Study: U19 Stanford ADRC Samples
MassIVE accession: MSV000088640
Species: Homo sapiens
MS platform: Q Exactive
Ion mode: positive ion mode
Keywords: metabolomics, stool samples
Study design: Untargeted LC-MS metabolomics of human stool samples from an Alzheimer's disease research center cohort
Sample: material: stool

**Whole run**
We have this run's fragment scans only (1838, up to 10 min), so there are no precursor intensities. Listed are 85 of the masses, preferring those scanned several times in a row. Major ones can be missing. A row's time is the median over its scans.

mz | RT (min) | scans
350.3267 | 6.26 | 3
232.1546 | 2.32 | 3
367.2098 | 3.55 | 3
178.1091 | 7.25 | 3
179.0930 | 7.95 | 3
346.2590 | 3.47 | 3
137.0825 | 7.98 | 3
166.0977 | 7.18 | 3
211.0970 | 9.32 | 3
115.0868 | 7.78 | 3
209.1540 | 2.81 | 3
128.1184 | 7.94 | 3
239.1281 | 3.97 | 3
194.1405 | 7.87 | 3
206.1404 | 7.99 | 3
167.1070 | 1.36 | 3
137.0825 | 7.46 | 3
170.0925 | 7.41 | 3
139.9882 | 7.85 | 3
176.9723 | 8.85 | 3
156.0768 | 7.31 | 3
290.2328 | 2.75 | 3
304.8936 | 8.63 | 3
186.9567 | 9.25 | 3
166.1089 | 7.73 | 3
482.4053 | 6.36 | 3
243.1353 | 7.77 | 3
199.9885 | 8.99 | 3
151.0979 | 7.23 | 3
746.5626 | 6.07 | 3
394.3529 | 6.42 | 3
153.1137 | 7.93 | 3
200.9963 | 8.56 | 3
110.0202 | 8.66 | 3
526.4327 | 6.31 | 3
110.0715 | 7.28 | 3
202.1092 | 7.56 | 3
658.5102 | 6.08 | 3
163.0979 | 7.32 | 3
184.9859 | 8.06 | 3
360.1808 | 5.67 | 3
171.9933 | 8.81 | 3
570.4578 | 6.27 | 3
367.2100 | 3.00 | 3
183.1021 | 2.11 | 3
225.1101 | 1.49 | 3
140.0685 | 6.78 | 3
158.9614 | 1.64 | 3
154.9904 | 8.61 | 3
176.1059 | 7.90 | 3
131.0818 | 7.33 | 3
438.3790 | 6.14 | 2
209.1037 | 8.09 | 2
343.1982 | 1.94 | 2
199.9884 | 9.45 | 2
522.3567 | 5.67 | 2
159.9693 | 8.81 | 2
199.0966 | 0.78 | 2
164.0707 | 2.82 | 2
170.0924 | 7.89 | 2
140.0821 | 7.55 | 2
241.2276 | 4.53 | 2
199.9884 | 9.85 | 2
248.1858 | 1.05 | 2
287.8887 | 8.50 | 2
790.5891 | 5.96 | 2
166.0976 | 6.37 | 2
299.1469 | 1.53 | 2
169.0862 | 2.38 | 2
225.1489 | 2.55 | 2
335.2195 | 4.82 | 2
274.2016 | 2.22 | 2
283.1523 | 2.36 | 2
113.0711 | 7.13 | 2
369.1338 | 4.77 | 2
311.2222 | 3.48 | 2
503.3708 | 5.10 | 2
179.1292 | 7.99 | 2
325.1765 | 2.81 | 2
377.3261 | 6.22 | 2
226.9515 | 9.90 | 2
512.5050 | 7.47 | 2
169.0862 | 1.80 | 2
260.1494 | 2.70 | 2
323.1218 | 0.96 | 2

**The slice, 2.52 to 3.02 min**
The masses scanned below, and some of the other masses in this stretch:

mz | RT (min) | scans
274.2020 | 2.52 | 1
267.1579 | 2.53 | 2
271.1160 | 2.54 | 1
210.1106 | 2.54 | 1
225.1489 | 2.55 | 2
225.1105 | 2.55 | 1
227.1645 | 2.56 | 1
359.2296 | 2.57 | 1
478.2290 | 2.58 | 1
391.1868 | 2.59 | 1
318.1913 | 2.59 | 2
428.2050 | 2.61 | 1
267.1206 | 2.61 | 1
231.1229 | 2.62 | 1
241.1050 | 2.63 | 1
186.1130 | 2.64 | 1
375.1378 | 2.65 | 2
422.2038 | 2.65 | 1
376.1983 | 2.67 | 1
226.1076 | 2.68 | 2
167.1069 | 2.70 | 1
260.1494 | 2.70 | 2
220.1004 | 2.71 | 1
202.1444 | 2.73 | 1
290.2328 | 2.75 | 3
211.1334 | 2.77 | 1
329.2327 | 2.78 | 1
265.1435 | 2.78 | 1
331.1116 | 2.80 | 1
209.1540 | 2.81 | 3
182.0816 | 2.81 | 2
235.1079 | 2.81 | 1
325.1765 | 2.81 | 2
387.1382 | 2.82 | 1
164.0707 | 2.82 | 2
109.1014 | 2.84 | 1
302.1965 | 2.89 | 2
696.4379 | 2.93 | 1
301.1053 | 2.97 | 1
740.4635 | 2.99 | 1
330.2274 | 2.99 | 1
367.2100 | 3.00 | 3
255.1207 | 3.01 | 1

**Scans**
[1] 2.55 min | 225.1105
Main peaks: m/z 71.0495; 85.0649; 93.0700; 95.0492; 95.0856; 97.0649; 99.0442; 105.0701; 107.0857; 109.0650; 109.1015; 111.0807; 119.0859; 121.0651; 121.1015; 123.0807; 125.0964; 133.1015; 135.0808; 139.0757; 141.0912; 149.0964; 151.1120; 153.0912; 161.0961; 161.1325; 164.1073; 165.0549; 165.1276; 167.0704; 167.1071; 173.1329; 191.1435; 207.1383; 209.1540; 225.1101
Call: Tentative composition C10H18NaO4+. The call may need more than this one scan. (p = 0.65).
Fragment ions: 225.1101 precursor | 167.1071 C10H15O2+ | 153.0912 C9H13O2+ | 151.1120 C10H15O+ | 149.0964 C10H13O+ | 141.0912 C8H13O2+ (loss of C2H5NaO2) | 139.0757 C8H11O2+ | 135.0808 C9H11O+ | 133.1015 C10H13+ | 125.0964 C8H13O+ | 123.0807 C8H11O+ | 121.1015 C9H13+ | 121.0651 C8H9O+ | 119.0859 C9H11+ | 111.0807 C7H11O+ | 109.1015 C8H13+ | 109.0650 C7H9O+ | 107.0857 C8H11+ | 105.0701 C8H9+ | 99.0442 C5H7O2+ | 97.0649 C6H9O+ | 95.0856 C7H11+ | 95.0492 C6H7O+ | 93.0700 C7H9+ | 85.0649 C5H9O+ | 71.0495 C4H7O+

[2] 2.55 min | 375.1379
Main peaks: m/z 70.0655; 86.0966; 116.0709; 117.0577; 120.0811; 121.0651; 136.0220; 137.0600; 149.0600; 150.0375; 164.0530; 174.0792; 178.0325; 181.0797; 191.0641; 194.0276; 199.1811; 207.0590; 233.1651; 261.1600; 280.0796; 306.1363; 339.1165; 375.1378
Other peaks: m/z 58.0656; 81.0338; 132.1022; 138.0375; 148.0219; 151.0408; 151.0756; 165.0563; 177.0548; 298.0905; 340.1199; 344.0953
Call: Likely formula C19H22N2O4S ([M+H]+, ion C19H23N2O4S+). (p = 0.76). Class: Benzothiazepines.
Fragment ions: 375.1378 precursor | 344.0953 C18H18NO4S+ (loss of CH5N) | 339.1165 C19H19N2O2S+ (loss of 2 H2O) | 306.1363 C19H18N2O2+• | 298.0905 C17H16NO2S+ (loss of C2H7NO2) | 280.0796 C17H14NOS+ | 261.1600 C15H21N2O2+ | 207.0590 C10H11N2OS+ | 194.0276 C9H8NO2S+ | 191.0641 C10H11N2S+ | 181.0797 C9H13N2S+ | 178.0325 C9H8NOS+ | 177.0548 C10H9O3+ | 174.0792 C10H10N2O+• | 164.0530 C9H10NS+ | 151.0756 C9H11O2+ | 150.0375 C8H8NS+ | 149.0600 C9H9O2+ | 148.0219 C8H6NS+ | 138.0375 C7H8NS+ | 137.0600 C8H9O2+ | 136.0220 C7H6NS+ | 132.1022 C6H14NO2+ | 121.0651 C8H9O+ | 120.0811 C8H10N+ | 117.0577 C8H7N+• | 116.0709 C5H10NO2+ | 86.0966 C5H12N+ | 81.0338 C5H5O+ | 70.0655 C4H8N+ | 58.0656 C3H8N+

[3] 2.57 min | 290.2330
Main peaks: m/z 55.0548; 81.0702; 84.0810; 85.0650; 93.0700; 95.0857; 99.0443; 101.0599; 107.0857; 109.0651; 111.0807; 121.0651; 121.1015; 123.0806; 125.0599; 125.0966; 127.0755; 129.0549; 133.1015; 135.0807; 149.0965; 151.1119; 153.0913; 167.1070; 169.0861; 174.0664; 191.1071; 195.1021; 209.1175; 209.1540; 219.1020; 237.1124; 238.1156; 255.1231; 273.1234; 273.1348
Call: Tentative composition C15H32NO4+. This scan alone may not settle the call. (p = 0.73).
Fragment ions: 209.1540 C13H21O2+ | 153.0913 C9H13O2+ | 151.1119 C10H15O+ | 149.0965 C10H13O+ | 135.0807 C9H11O+ | 133.1015 C10H13+ | 129.0549 C6H9O3+ | 127.0755 C7H11O2+ | 125.0966 C8H13O+ | 125.0599 C7H9O2+ | 123.0806 C8H11O+ | 121.1015 C9H13+ | 121.0651 C8H9O+ | 111.0807 C7H11O+ | 109.0651 C7H9O+ | 107.0857 C8H11+ | 101.0599 C5H9O2+ | 99.0443 C5H7O2+ | 95.0857 C7H11+ | 93.0700 C7H9+ | 85.0650 C5H9O+ | 81.0702 C6H9+ | 55.0548 C4H7+

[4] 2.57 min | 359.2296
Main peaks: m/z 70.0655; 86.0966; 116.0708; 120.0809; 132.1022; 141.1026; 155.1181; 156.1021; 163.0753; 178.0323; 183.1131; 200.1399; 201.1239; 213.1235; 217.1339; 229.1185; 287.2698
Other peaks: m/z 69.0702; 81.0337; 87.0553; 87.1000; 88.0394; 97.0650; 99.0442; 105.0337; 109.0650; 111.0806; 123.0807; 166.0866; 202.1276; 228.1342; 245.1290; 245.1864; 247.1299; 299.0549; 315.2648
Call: [M+H]+ of C16H30N4O5; a weak lead is Asn-Leu-Ile, CCC(C)C(NC(=O)C(CC(C)C)NC(=O)C(N)CC(N)=O)C(=O)O or something close to it. (p = 0.52). Class: Polypeptides.
Fragment ions: 245.1864 C12H25N2O3+ | 245.1290 C14H17N2O2+ | 229.1185 C10H17N2O4+ | 228.1342 C10H18N3O3+ | 217.1339 C13H17N2O+ | 213.1235 C10H17N2O3+ | 201.1239 C9H17N2O3+ | 200.1399 C9H18N3O2+ | 183.1131 C9H15N2O2+ | 166.0866 C9H12NO2+ | 163.0753 C10H11O2+ | 156.1021 C8H14NO2+ | 155.1181 C8H15N2O+ | 141.1026 C7H13N2O+ | 132.1022 C6H14NO2+ | 123.0807 C8H11O+ | 120.0809 C8H10N+ | 116.0708 C5H10NO2+ | 111.0806 C7H11O+ | 109.0650 C7H9O+ | 105.0337 C7H5O+ | 99.0442 C5H7O2+ | 87.0553 C3H7N2O+ | 86.0966 C5H12N+ | 81.0337 C5H5O+ | 70.0655 C4H8N+ | 69.0702 C5H9+

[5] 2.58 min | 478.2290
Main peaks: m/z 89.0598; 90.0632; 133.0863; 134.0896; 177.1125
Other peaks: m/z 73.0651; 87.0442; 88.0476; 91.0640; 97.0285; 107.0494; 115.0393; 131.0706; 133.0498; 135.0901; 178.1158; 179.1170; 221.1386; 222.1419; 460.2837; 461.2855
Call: [M+NH4]+ of C21H32O11; a weak lead is CC(CCc1ccc(O)cc1)OC1OC(COC2OCC(O)(CO)C2O)C(O)C(O)C1O or something close to it. (p = 0.69).
Fragment ions: 177.1125 C8H17O4+ | 133.0863 C6H13O3+ | 89.0598 C4H9O2+ | 87.0442 C4H7O2+
Structure candidates for C21H32O11 [M+NH4]+, most likely first: CC(CCc1ccc(O)cc1)OC1OC(COC2OCC(O)(CO)C2O)C(O)C(O)C1O: 0.21 | other: 0.79

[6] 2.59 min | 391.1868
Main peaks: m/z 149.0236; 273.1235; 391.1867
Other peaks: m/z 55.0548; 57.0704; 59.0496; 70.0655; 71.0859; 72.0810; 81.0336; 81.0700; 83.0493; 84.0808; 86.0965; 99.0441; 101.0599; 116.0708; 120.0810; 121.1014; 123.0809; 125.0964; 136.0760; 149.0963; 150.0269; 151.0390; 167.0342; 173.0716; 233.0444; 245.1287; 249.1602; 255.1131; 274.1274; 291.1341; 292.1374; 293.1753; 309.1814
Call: Tentative formulas, best first: C20H27N2O6+, score 0.73. Assuming C20H27N2O6+: fragment formulas: 309.1814 C16H25N2O4+, 291.1341 C15H19N2O4+, 273.1235 C15H17N2O3+, 249.1602 C14H21N2O2+, 245.1287 C14H17N2O2+, 173.0716 C10H9N2O+, 167.0342 C8H7O4+, 149.0236 C8H5O3+, 136.0760 C8H10NO+, 116.0708 C5H10NO2+, 101.0599 C5H9O2+, 86.0965 C5H12N+, 83.0493 C5H7O+, 71.0859 C5H11+, 70.0655 C4H8N+, 57.0704 C4H9+, 55.0548 C4H7+.

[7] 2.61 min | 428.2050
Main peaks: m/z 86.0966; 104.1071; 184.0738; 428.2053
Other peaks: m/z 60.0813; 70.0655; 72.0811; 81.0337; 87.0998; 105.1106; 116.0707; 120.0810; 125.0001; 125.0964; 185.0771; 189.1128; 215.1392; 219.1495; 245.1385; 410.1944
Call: Likely the lipid LPC 9:1;O2 (C17H34NO9P, [M+H]+). (p = 0.78).
Fragment ions: 428.2053 precursor | 184.0738 C5H15NO4P+ | 125.0001 C2H6O4P+ | 120.0810 C8H10N+ | 104.1071 C5H14NO+ | 86.0966 C5H12N+ | 72.0811 C4H10N+ | 60.0813 C3H10N+

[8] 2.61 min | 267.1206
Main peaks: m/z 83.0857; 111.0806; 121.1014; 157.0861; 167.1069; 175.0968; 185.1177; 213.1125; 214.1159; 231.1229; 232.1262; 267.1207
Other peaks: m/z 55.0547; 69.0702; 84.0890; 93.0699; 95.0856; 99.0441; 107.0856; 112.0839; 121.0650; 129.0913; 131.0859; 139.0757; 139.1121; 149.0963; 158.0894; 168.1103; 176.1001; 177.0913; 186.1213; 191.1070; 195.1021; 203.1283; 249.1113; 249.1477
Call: Likely formula C12H20O5 ([M+Na]+, ion C12H20NaO5+). (p = 0.81).
Fragment ions: 267.1207 precursor | 231.1229 C11H19O5+ (loss of CHNa) | 213.1125 C11H17O4+ (loss of CH3NaO) | 203.1283 C10H19O4+ (loss of C2HNaO) | 195.1021 C11H15O3+ | 185.1177 C10H17O3+ (loss of C2H3NaO2) | 177.0913 C11H13O2+ | 175.0968 C8H15O4+ (loss of C4H5NaO) | 167.1069 C10H15O2+ | 157.0861 C8H13O3+ | 149.0963 C10H13O+ | 139.1121 C9H15O+ | 139.0757 C8H11O2+ | 131.0859 C10H11+ | 129.0913 C7H13O2+ | 121.1014 C9H13+ | 111.0806 C7H11O+ | 107.0856 C8H11+ | 83.0857 C6H11+ | 69.0702 C5H9+ | 55.0547 C4H7+

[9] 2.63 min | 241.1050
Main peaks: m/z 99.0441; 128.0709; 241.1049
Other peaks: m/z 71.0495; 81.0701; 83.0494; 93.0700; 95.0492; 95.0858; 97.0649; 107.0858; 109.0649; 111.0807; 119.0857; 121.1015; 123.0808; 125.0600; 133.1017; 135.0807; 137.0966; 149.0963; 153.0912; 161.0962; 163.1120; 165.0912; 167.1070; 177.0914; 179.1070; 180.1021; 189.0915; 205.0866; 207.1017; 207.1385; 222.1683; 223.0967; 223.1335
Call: Likely formula C10H18O5 ([M+Na]+, ion C10H18NaO5+). This ion alone may not settle the call. (p = 0.93).
Fragment ions: 241.1049 precursor | 167.1070 C10H15O2+ | 165.0912 C10H13O2+ | 153.0912 C9H13O2+ | 149.0963 C10H13O+ | 137.0966 C9H13O+ | 135.0807 C9H11O+ | 125.0600 C7H9O2+ | 123.0808 C8H11O+ | 121.1015 C9H13+ | 119.0857 C9H11+ | 111.0807 C7H11O+ | 109.0649 C7H9O+ | 107.0858 C8H11+ | 99.0441 C5H7O2+ | 97.0649 C6H9O+ | 95.0858 C7H11+ | 95.0492 C6H7O+ | 93.0700 C7H9+ | 83.0494 C5H7O+ | 81.0701 C6H9+ | 71.0495 C4H7O+

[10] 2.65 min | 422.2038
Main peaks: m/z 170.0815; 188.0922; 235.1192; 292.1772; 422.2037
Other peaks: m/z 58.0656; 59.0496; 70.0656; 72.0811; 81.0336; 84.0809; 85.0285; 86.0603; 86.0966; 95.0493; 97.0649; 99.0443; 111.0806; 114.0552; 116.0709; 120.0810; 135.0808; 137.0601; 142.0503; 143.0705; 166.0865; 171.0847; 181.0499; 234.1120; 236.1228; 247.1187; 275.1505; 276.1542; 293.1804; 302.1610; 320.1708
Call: Tentatively COc1cc2nc(N(C)CCCNC(=O)C(O)CCC(=O)O)nc(N)c2cc1OC (C19H27N5O6, [M+H]+). (p = 0.52).
Fragment ions: 422.2037 precursor | 235.1192 C11H15N4O2+ | 188.0922 C8H14NO4+ | 170.0815 C8H12NO3+ | 142.0503 C6H8NO3+ | 116.0709 C5H10NO2+ | 114.0552 C5H8NO2+ | 86.0966 C5H12N+ | 86.0603 C4H8NO+ | 85.0285 C4H5O2+ | 81.0336 C5H5O+ | 70.0656 C4H8N+ | 59.0496 C3H7O+
Structure candidates for C19H27N5O6 [M+H]+, most likely first: COc1cc2nc(N(C)CCCNC(=O)C(O)CCC(=O)O)nc(N)c2cc1OC: 0.52 | other: 0.48

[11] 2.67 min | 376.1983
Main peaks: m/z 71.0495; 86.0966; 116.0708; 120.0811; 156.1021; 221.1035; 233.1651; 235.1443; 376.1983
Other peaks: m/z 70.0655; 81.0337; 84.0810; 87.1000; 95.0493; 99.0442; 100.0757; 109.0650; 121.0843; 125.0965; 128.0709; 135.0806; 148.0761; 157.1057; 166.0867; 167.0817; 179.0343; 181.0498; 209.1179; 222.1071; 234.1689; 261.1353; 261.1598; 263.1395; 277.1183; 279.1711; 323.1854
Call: Tentative formulas, best first: C18H26N5O4+, score 0.60. Top candidate: [M+H]+ of C18H25N5O4. Assuming C18H26N5O4+: assigned product ions: 279.1711 C15H23N2O3+, 277.1183 C14H17N2O4+, 263.1395 C14H19N2O3+, 261.1598 C15H21N2O2+, 261.1353 C13H17N4O2+, 235.1443 C13H19N2O2+, 233.1651 C14H21N2O+, 221.1035 C10H13N4O2+, 209.1179 C12H17O3+, 181.0498 C9H9O4+, 179.0343 C9H7O4+, 167.0817 C8H11N2O2+, 166.0867 C9H12NO2+, 156.1021 C8H14NO2+, 148.0761 C9H10NO+, 135.0806 C9H11O+, 128.0709 C6H10NO2+, 120.0811 C8H10N+, 116.0708 C5H10NO2+, 109.0650 C7H9O+, 100.0757 C5H10NO+, 99.0442 C5H7O2+, 95.0493 C6H7O+, 86.0966 C5H12N+, 84.0810 C5H10N+, 81.0337 C5H5O+, 71.0495 C4H7O+, 70.0655 C4H8N+.

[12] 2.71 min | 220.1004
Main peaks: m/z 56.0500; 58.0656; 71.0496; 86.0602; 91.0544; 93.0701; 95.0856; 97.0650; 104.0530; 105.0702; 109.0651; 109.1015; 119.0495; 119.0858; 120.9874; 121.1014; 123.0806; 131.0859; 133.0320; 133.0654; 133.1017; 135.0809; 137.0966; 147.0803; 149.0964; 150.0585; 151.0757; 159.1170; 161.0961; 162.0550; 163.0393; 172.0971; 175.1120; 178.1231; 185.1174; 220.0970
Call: Likely formula C9H17NO3S ([M+H]+, ion C9H18NO3S+). (p = 0.93). Class: Carboxylic acids and derivatives. This scan alone may not settle the call.
Fragment ions: 172.0971 C8H14NO3+ (loss of CH4S) | 151.0757 C9H11O2+ | 150.0585 C5H12NO2S+ (loss of C4H6O) | 137.0966 C9H13O+ | 135.0809 C9H11O+ | 133.0654 C9H9O+ | 133.0320 C5H9O2S+ (loss of C4H9NO) | 123.0806 C8H11O+ | 121.1014 C9H13+ | 119.0858 C9H11+ | 119.0495 C8H7O+ | 109.1015 C8H13+ | 109.0651 C7H9O+ | 105.0702 C8H9+ | 104.0530 C4H10NS+ | 97.0650 C6H9O+ | 95.0856 C7H11+ | 93.0701 C7H9+ | 91.0544 C7H7+ | 86.0602 C4H8NO+ | 71.0496 C4H7O+ | 58.0656 C3H8N+ | 56.0500 C3H6N+

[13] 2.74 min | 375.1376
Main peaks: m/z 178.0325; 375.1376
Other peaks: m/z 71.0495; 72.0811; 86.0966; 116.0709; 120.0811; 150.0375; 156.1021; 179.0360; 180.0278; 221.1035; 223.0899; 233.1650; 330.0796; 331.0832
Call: Likely formula C19H22N2O4S ([M+H]+, ion C19H23N2O4S+). (p = 0.77).
Fragment ions: 375.1376 precursor | 178.0325 C9H8NOS+ | 156.1021 C8H14NO2+ | 150.0375 C8H8NS+ | 72.0811 C4H10N+
Structure candidates for C19H22N2O4S [M+H]+, most likely first: CN(C)CCN1C(=O)C(O)C(c2ccc(O)c(O)c2)Sc2ccccc21 (in silico): 0.13 | CN(C)CCN1C(=O)C(O)C(c2ccc(O)cc2O)Sc2ccccc21 (in silico): 0.03 | CC(=O)OC1C(=O)N(CCN(C)C)c2ccccc2SC1c1ccco1 (in silico): 0.03 | other: 0.81

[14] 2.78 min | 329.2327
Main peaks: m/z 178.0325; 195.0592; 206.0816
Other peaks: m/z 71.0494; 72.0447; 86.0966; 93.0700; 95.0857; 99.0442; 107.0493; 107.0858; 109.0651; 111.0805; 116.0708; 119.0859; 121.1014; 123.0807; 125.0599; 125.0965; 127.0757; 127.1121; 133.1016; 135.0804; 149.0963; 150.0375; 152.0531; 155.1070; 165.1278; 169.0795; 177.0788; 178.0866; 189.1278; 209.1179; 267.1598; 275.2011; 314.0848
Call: Tentative composition C18H33O5+. This scan alone may not settle the call. Some main peaks are unassigned, so the spectrum may be mixed.

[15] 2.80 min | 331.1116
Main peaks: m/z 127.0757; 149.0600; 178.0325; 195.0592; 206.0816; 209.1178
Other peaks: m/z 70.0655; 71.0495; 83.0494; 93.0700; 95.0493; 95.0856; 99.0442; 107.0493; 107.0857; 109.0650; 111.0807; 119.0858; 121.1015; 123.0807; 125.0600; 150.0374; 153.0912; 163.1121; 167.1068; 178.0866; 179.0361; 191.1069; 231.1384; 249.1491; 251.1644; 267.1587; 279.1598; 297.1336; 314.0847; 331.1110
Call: Tentative composition C17H19N2O3S+. (p = 0.63).
Fragment ions: 331.1110 precursor | 231.1384 C15H19O2+ (loss of C2N2OS) | 206.0816 C11H12NO3+ | 195.0592 C9H11N2OS+ | 178.0866 C10H12NO2+ | 178.0325 C9H8NOS+ | 163.1121 C11H15O+ | 153.0912 C9H13O2+ | 150.0374 C8H8NS+ | 149.0600 C9H9O2+ | 127.0757 C7H11O2+ | 125.0600 C7H9O2+ | 123.0807 C8H11O+ | 111.0807 C7H11O+ | 109.0650 C7H9O+ | 107.0493 C7H7O+ | 99.0442 C5H7O2+ | 95.0493 C6H7O+

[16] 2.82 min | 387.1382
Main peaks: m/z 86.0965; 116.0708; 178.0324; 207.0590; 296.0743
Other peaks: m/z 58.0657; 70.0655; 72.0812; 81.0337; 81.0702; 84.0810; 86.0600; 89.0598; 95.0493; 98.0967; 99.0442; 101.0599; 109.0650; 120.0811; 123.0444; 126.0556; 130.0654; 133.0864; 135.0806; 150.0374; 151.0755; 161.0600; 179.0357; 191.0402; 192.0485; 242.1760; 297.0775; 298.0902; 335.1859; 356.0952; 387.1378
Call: [M+H]+ of C20H22N2O4S, probably CNCCN1C(=O)C(OC(C)=O)C(c2ccc(O)cc2)Sc2ccccc21. (p = 0.71). Class: Benzothiazepines.
Fragment ions: 387.1378 precursor | 356.0952 C19H18NO4S+ (loss of CH5N) | 298.0902 C17H16NO2S+ (loss of C3H7NO2) | 296.0743 C17H14NO2S+ (loss of C3H9NO2) | 207.0590 C10H11N2OS+ | 178.0324 C9H8NOS+ | 150.0374 C8H8NS+ | 123.0444 C7H7O2+ | 116.0708 C5H10NO2+ | 109.0650 C7H9O+ | 95.0493 C6H7O+ | 86.0965 C5H12N+ | 81.0337 C5H5O+ | 72.0812 C4H10N+ | 58.0657 C3H8N+
Structure candidates for C20H22N2O4S [M+H]+, most likely first: CNCCN1C(=O)C(OC(C)=O)C(c2ccc(O)cc2)Sc2ccccc21: 0.71 | other: 0.29

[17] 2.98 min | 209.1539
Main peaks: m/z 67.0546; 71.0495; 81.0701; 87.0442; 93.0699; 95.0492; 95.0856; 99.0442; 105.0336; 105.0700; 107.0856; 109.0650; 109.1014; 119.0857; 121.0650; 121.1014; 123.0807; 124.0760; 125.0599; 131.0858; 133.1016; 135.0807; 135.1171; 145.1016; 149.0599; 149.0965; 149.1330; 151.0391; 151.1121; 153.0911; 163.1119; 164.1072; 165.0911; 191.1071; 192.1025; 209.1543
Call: Likely formula C13H20O2 ([M+H]+, ion C13H21O2+). (p = 0.82).
Fragment ions: 209.1543 precursor | 165.0911 C10H13O2+ (loss of C3H8) | 163.1119 C11H15O+ (loss of C2H6O) | 153.0911 C9H13O2+ (loss of C4H8) | 151.1121 C10H15O+ (loss of C3H6O) | 149.1330 C11H17+ (loss of C2H4O2) | 149.0965 C10H13O+ (loss of C3H8O) | 145.1016 C11H13+ | 135.1171 C10H15+ (loss of C3H6O2) | 135.0807 C9H11O+ (loss of C4H10O) | 133.1016 C10H13+ (loss of C3H8O2) | 131.0858 C10H11+ | 125.0599 C7H9O2+ (loss of C6H12) | 123.0807 C8H11O+ (loss of C5H10O) | 121.1014 C9H13+ (loss of C4H8O2) | 121.0650 C8H9O+ (loss of C5H12O) | 119.0857 C9H11+ (loss of C4H10O2) | 109.1014 C8H13+ | 109.0650 C7H9O+ | 107.0856 C8H11+ | 105.0700 C8H9+ | 105.0336 C7H5O+ | 99.0442 C5H7O2+ | 95.0856 C7H11+ | 95.0492 C6H7O+ | 93.0699 C7H9+ | 87.0442 C4H7O2+ | 81.0701 C6H9+ | 71.0495 C4H7O+ | 67.0546 C5H7+

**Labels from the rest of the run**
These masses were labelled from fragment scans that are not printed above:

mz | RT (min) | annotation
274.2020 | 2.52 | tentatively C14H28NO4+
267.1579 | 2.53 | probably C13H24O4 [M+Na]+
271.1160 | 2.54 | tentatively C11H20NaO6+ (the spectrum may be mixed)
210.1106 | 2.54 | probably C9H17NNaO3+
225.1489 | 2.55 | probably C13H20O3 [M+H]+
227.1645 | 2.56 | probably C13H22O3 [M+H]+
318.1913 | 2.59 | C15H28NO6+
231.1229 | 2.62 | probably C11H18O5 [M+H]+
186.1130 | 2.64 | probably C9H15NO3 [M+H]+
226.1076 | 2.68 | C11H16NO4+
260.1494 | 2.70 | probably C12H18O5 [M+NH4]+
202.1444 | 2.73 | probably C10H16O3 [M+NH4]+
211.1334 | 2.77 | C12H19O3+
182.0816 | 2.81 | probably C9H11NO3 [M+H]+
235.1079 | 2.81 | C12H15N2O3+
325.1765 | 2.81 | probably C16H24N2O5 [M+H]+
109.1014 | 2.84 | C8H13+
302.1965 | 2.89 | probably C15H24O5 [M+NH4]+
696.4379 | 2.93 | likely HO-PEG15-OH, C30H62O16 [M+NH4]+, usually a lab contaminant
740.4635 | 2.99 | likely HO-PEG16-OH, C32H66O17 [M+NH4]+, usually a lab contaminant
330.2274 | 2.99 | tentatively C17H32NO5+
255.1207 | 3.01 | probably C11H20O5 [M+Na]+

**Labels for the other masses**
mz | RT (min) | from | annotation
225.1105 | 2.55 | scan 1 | tentatively C10H18NaO4+
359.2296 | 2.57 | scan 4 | tentatively Asn-Leu-Ile or an isomer, C16H30N4O5 [M+H]+
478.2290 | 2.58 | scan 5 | tentatively CC(CCc1ccc(O)cc1)OC1OC(COC2OCC(O)(CO)C2O)C(O)C(O)C1O or an isomer, C21H32O11 [M+NH4]+
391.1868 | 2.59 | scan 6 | no label
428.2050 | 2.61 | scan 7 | likely LPC 9:1;O2, C17H34NO9P [M+H]+
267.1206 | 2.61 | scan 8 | probably C12H20O5 [M+Na]+
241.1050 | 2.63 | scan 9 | probably C10H18O5 [M+Na]+
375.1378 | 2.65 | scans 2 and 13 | probably C19H22N2O4S [M+H]+
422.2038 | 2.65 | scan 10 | tentatively COc1cc2nc(N(C)CCCNC(=O)C(O)CCC(=O)O)nc(N)c2cc1OC, C19H27N5O6 [M+H]+
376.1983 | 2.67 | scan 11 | no label
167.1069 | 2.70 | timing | probably [M+H-H2O]+ of the molecule that gives 202.1444 (C10H16O3)
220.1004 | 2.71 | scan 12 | probably C9H17NO3S [M+H]+
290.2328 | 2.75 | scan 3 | tentatively C15H32NO4+
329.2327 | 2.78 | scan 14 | tentatively C18H33O5+ (the spectrum may be mixed)
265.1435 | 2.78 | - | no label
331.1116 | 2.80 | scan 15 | tentatively C17H19N2O3S+
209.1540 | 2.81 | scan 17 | probably C13H20O2 [M+H]+
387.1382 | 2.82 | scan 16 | likely CNCCN1C(=O)C(OC(C)=O)C(c2ccc(O)cc2)Sc2ccccc21, C20H22N2O4S [M+H]+
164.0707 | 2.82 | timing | probably [M+H-H2O]+ of the molecule that gives 182.0816 (C9H11NO3)
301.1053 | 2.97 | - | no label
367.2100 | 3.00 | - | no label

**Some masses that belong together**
- At 2.73 min, 2 masses probably come from one molecule, C10H16O3: 202.1444 [M+NH4]+ and 167.1069 [M+H-H2O]+.
- At 2.81 min, 2 masses probably come from one molecule, C9H11NO3: 182.0816 [M+H]+ and 164.0707 [M+H-H2O]+.